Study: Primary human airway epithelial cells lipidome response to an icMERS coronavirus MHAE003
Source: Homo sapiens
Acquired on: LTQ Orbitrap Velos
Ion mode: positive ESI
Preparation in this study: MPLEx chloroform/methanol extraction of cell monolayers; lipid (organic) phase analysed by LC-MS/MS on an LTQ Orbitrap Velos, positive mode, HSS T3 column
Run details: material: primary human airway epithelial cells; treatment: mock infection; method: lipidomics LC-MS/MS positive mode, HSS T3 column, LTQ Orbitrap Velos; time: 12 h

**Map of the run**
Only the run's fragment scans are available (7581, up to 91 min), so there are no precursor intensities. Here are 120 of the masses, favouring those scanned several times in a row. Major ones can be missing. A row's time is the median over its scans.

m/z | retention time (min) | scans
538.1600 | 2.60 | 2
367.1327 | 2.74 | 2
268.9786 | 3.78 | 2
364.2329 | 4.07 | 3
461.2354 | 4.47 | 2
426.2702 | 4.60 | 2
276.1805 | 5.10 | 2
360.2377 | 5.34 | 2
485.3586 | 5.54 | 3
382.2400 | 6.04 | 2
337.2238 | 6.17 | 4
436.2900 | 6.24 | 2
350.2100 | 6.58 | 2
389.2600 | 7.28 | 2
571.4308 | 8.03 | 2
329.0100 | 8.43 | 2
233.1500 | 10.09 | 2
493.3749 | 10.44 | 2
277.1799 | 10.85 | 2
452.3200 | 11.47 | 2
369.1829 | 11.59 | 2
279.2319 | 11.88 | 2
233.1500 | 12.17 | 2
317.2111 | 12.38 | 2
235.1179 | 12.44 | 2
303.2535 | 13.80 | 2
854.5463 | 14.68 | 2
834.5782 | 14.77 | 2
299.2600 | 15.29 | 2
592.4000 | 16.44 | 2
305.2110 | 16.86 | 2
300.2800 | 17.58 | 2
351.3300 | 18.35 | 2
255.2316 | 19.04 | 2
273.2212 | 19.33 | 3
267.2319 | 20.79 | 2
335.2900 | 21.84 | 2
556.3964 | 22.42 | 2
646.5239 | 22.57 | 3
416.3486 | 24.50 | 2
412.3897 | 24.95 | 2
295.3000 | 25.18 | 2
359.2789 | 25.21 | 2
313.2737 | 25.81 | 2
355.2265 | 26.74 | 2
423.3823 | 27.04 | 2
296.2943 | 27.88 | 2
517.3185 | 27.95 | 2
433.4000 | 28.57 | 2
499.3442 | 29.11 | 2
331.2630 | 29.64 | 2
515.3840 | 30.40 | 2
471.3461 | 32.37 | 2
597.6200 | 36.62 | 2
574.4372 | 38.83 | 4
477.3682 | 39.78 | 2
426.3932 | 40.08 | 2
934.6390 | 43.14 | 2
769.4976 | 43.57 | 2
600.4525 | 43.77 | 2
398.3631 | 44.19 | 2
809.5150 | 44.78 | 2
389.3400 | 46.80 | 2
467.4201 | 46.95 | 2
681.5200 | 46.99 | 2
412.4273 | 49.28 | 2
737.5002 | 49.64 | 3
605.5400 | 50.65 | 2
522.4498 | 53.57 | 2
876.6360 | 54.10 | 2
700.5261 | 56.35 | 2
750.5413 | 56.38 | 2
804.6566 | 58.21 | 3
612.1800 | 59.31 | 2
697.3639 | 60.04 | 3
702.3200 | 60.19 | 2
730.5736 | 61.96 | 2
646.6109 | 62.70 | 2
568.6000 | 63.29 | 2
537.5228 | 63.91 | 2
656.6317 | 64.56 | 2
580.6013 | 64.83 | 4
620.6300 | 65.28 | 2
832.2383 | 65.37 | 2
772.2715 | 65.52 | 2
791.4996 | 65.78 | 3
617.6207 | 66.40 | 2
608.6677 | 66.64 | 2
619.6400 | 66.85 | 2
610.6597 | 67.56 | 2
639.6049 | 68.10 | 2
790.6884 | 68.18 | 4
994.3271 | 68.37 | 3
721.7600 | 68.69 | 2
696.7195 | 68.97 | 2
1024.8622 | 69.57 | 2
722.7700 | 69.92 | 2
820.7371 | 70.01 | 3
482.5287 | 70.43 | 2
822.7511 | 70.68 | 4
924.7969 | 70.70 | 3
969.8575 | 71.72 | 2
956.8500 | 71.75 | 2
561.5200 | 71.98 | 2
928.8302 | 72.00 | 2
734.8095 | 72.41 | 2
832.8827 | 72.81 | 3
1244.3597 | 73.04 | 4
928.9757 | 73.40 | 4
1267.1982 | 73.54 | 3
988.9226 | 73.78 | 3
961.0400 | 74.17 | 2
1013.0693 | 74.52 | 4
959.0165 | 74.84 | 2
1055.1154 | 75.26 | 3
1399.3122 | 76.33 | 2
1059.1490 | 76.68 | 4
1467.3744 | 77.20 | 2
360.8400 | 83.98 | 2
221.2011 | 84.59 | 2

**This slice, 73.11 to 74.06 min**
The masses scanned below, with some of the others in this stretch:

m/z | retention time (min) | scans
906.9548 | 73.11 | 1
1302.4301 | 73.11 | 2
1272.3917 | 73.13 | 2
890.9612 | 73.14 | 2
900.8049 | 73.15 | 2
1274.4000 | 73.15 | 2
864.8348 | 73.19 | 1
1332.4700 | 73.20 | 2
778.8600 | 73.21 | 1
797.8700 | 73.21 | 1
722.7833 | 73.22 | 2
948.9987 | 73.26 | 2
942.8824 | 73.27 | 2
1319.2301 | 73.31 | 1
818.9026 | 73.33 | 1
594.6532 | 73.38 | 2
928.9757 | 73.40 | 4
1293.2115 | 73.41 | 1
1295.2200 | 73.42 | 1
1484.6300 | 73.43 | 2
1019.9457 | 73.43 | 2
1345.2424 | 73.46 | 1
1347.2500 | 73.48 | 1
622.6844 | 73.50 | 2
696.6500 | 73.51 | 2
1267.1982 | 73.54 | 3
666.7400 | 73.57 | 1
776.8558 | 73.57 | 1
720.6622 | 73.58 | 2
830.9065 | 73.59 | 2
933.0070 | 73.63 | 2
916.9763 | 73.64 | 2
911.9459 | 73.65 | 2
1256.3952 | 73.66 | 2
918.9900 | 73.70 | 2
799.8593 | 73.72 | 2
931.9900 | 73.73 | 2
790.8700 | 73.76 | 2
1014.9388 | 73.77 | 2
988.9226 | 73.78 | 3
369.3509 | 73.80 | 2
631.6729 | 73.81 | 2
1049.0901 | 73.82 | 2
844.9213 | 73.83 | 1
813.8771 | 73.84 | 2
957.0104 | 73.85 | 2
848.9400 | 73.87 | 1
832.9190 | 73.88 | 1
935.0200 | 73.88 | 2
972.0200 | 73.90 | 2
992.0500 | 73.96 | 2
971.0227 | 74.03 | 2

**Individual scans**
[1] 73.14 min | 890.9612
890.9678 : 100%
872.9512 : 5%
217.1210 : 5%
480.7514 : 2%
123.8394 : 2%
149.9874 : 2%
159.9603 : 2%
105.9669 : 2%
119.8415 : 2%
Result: Tentative composition C60H124NO2+.

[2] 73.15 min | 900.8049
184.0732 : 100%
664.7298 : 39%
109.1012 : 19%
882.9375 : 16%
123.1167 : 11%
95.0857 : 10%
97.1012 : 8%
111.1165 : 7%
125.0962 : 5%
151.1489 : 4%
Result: Fragments with one fitting formula: 123.1167 C9H15+, 111.1165 C8H15+, 109.1012 C8H13+, 97.1012 C7H13+, 95.0857 C7H11+. No formula scored well. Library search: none.

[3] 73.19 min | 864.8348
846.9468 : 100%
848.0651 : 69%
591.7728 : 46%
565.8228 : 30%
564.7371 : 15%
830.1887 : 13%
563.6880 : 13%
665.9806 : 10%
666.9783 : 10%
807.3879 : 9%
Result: Tentative composition C55H110NO5+. This scan alone may not settle the call.

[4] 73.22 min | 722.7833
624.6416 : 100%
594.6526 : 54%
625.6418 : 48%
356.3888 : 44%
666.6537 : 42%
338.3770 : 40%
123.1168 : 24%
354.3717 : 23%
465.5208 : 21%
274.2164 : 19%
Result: Fragments with one fitting formula: 123.1168 C9H15+. No formula scored well. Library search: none.

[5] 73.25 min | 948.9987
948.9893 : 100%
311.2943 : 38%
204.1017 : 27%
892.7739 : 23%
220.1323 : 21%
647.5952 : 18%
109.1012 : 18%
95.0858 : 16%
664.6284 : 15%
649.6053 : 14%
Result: Fragments with one fitting formula: 109.1012 C8H13+, 95.0858 C7H11+. No formula scored well. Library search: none.

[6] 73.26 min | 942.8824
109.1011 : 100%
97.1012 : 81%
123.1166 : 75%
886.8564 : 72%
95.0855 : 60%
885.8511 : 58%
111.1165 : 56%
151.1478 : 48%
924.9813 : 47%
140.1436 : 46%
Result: Fragments with one fitting formula: 151.1478 C11H19+, 140.1436 C9H18N+, 123.1166 C9H15+, 111.1165 C8H15+, 109.1011 C8H13+, 97.1012 C7H13+, 95.0855 C7H11+. No formula scored well. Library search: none.

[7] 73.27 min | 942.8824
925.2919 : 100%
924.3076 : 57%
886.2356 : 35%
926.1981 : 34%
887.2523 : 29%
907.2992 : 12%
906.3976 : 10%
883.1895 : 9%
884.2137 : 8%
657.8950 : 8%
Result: Tentative composition C61H116NO5+. This scan alone may not settle the call. Much of the strong signal is not assigned to this ion.

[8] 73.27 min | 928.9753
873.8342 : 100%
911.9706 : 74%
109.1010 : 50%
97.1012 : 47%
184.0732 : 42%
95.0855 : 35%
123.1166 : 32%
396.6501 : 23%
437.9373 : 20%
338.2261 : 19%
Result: Fragments with one fitting formula: 123.1166 C9H15+, 109.1010 C8H13+, 97.1012 C7H13+, 95.0855 C7H11+. No formula scored well. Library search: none.

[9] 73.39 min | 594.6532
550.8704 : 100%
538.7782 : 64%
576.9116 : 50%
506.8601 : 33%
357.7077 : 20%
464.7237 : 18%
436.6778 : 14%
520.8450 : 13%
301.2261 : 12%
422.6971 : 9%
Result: Composition C40H84NO+; not identified further. This scan alone may not settle the call.

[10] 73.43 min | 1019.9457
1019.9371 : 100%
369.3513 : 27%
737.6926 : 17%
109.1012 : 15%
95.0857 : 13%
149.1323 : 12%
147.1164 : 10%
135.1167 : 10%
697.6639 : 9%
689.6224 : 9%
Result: Fragments with one fitting formula: 149.1323 C11H17+, 147.1164 C11H15+, 135.1167 C10H15+, 109.1012 C8H13+, 95.0857 C7H11+. No formula scored well. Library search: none.

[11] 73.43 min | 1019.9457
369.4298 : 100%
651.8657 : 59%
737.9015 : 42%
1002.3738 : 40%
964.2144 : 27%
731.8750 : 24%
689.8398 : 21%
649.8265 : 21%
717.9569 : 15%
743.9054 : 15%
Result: Tentative composition C72H123O2+. This scan alone may not settle the call.

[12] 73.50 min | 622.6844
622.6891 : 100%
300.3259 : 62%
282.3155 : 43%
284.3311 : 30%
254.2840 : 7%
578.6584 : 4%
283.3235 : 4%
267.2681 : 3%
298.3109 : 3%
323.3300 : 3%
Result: Tentative composition C42H88NO+.
Peak assignments:
254.2840: C17H36N+
267.2681: C18H35O+
282.3155: C19H40N+
284.3311: C19H42N+
298.3109: C19H40NO+
300.3259: C19H42NO+
323.3300: C22H43O+
578.6584: C40H84N+
622.6891: C42H88NO+ (precursor)

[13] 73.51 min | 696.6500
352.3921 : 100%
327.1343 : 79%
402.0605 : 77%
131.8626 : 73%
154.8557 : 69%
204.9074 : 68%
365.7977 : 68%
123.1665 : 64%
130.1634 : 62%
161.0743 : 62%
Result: Tentative composition C43H86NO5+.

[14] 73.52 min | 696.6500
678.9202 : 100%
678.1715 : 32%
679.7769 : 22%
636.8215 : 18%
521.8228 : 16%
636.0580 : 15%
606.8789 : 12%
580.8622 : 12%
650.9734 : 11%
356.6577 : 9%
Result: Tentative composition C43H86NO5+.

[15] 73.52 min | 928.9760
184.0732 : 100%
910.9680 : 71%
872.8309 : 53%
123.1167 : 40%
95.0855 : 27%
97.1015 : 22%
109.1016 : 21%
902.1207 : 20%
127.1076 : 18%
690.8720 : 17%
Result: Neutral losses: H2O to 910.9680. Fragments with one fitting formula: 123.1167 C9H15+, 109.1016 C8H13+, 97.1015 C7H13+, 95.0855 C7H11+. No formula scored well. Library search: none.

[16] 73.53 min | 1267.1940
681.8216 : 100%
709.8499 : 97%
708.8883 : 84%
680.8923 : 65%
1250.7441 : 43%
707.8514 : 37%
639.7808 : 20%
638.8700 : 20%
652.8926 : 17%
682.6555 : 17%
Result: Tentative composition C86H156NO4+. This ion alone may not settle the call. Much of the strong signal is not assigned to this ion.

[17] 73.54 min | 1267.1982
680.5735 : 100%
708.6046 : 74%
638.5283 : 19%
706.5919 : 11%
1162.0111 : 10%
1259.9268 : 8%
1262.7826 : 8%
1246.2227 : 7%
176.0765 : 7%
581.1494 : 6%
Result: Tentative composition C86H156NO4+. This ion alone may not settle the call. Much of the strong signal is not assigned to this ion.

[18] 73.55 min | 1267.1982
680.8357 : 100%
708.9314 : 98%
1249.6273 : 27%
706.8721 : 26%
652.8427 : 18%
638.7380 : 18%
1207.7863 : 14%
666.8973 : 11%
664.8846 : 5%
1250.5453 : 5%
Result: Tentative composition C86H156NO4+. This ion alone may not settle the call. Much of the strong signal is not assigned to this ion.

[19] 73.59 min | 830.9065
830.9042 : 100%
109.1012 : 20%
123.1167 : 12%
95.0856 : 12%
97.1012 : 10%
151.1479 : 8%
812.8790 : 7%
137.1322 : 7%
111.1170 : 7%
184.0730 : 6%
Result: Fragments with one fitting formula: 151.1479 C11H19+, 137.1322 C10H17+, 123.1167 C9H15+, 111.1170 C8H15+, 109.1012 C8H13+, 97.1012 C7H13+, 95.0856 C7H11+. No formula scored well. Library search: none.

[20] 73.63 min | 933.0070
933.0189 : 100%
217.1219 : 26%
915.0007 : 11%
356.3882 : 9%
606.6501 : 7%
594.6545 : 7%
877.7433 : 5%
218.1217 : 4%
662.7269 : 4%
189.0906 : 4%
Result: Neutral losses: H2O to 915.0007. No formula scored well. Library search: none.

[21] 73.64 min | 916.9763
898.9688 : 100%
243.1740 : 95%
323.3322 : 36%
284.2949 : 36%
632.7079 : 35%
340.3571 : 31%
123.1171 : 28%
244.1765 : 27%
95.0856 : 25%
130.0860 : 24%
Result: Tentative composition C62H126NO2+.
Peak assignments:
95.0856: C7H11+
123.1171: C9H15+
284.2949: C18H38NO+
323.3322: C22H43O+
340.3571: C22H46NO+
632.7079: C44H90N+
898.9688: C62H124NO+

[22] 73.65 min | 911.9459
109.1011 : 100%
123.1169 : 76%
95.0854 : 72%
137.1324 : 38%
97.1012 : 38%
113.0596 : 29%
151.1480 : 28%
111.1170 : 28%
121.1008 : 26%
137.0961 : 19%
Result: Fragments with one fitting formula: 151.1480 C11H19+, 137.1324 C10H17+, 123.1169 C9H15+, 121.1008 C9H13+, 111.1170 C8H15+, 109.1011 C8H13+, 97.1012 C7H13+, 95.0854 C7H11+. No formula scored well. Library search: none.

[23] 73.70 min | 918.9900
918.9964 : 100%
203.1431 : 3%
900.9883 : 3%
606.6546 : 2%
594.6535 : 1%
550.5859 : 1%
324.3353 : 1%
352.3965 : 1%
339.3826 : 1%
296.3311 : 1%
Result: No formula scored well. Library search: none.

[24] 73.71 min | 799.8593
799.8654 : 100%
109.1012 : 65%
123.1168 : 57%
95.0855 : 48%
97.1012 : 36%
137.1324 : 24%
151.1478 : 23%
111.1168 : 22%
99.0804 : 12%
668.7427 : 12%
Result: Fragments with one fitting formula: 151.1478 C11H19+, 137.1324 C10H17+, 123.1168 C9H15+, 111.1168 C8H15+, 109.1012 C8H13+, 97.1012 C7H13+, 95.0855 C7H11+. No formula scored well. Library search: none.

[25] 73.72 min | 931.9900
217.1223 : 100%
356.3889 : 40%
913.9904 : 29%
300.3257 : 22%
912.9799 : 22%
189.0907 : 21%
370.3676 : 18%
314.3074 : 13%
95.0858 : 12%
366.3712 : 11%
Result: Fragments with one fitting formula: 95.0858 C7H11+. No formula scored well. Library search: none.

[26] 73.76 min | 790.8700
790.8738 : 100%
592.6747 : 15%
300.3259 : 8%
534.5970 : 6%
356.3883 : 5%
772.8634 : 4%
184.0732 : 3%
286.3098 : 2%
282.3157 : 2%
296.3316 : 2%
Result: Neutral losses: H2O to 772.8634. No formula scored well. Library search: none.

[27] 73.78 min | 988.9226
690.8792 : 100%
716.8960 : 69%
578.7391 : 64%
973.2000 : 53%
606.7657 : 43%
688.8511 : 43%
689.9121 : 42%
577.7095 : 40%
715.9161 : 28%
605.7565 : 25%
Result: Tentative composition C63H122NO6+.

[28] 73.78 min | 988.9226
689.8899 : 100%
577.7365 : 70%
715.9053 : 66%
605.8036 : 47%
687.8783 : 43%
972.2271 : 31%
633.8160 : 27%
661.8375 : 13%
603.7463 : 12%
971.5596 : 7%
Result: Tentative composition C63H122NO6+.

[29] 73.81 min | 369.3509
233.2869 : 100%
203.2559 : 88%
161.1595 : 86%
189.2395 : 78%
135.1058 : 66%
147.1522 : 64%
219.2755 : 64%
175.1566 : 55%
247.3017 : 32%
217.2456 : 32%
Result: Composition C27H45+; not identified further. This scan alone may not settle the call. Much of the strong signal is not assigned to this ion.

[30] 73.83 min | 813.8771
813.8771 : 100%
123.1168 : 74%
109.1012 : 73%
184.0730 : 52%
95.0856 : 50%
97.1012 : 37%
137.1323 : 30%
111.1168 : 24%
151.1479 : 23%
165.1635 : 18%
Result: Fragments with one fitting formula: 165.1635 C12H21+, 151.1479 C11H19+, 137.1323 C10H17+, 123.1168 C9H15+, 111.1168 C8H15+, 109.1012 C8H13+, 97.1012 C7H13+, 95.0856 C7H11+. No formula scored well. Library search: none.

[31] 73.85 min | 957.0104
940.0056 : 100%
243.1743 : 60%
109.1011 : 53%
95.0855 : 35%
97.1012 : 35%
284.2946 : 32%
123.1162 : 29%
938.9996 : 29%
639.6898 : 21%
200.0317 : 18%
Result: Neutral losses: H2O to 938.9996. Fragments with one fitting formula: 123.1162 C9H15+, 109.1011 C8H13+, 97.1012 C7H13+, 95.0855 C7H11+. No formula scored well. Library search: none.

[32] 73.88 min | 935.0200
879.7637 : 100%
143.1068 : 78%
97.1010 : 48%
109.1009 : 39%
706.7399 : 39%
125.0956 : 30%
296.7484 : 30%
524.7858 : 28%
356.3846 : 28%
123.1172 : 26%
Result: Fragments with one fitting formula: 123.1172 C9H15+, 109.1009 C8H13+, 97.1010 C7H13+. No formula scored well. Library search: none.

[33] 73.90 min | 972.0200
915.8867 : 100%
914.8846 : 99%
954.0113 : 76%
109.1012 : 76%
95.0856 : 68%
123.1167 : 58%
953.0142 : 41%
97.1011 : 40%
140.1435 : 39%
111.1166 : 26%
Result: Neutral losses: H2O to 954.0113. Fragments with one fitting formula: 140.1435 C9H18N+, 123.1167 C9H15+, 111.1166 C8H15+, 109.1012 C8H13+, 97.1011 C7H13+, 95.0856 C7H11+. No formula scored well. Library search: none.

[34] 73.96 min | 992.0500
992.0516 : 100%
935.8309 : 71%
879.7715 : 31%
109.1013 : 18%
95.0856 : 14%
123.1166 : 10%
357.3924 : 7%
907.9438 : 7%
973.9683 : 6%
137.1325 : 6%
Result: Fragments with one fitting formula: 137.1325 C10H17+, 123.1166 C9H15+, 109.1013 C8H13+, 95.0856 C7H11+. No formula scored well. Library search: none.

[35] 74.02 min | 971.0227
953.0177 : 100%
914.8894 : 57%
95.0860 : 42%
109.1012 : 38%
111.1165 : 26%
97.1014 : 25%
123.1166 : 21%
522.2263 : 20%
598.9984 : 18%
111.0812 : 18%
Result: Neutral losses: H2O to 953.0177. Fragments with one fitting formula: 123.1166 C9H15+, 111.1165 C8H15+, 111.0812 C7H11O+, 109.1012 C8H13+, 97.1014 C7H13+, 95.0860 C7H11+. No formula scored well. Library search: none.

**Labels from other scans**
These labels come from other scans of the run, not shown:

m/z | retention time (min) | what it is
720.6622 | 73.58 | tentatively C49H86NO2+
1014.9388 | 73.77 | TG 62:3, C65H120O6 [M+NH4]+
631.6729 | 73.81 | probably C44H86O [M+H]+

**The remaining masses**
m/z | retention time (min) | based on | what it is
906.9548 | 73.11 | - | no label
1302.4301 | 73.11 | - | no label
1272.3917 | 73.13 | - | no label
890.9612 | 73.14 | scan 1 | tentatively C60H124NO2+
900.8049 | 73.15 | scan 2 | no label
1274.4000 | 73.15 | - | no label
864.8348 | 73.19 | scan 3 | tentatively C55H110NO5+
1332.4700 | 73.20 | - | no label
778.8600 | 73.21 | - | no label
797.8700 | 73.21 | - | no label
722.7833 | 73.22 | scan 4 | no label
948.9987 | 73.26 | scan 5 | no label
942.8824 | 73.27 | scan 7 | tentatively C61H116NO5+ (the spectrum may be mixed)
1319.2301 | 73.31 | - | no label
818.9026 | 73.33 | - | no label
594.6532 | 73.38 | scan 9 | probably C40H84NO+
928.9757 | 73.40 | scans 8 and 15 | no label
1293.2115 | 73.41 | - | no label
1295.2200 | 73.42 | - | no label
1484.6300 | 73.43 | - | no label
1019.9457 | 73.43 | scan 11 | tentatively C72H123O2+
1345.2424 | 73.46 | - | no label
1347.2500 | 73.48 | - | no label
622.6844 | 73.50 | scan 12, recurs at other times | tentatively C42H88NO+ (perhaps background, or a peak's tail)
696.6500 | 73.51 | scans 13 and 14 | tentatively C43H86NO5+
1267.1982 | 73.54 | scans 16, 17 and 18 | tentatively C86H156NO4+ (the spectrum may be mixed)
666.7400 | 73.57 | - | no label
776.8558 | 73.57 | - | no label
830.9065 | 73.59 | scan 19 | no label
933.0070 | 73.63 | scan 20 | no label
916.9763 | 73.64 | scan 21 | tentatively C62H126NO2+
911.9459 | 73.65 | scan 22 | no label
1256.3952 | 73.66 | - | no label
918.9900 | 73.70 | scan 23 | no label
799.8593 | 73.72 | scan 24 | no label
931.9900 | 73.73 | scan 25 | no label
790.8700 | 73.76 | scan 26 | no label
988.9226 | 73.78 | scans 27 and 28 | tentatively C63H122NO6+
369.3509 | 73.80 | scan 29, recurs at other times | probably C27H45+ (the spectrum may be mixed) (perhaps background, or a peak's tail)
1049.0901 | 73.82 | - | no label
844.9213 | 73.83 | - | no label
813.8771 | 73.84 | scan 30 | no label
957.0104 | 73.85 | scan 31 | no label
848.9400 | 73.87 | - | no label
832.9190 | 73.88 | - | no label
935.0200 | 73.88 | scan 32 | no label
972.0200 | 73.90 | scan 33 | no label
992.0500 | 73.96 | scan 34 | no label
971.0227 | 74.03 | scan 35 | no label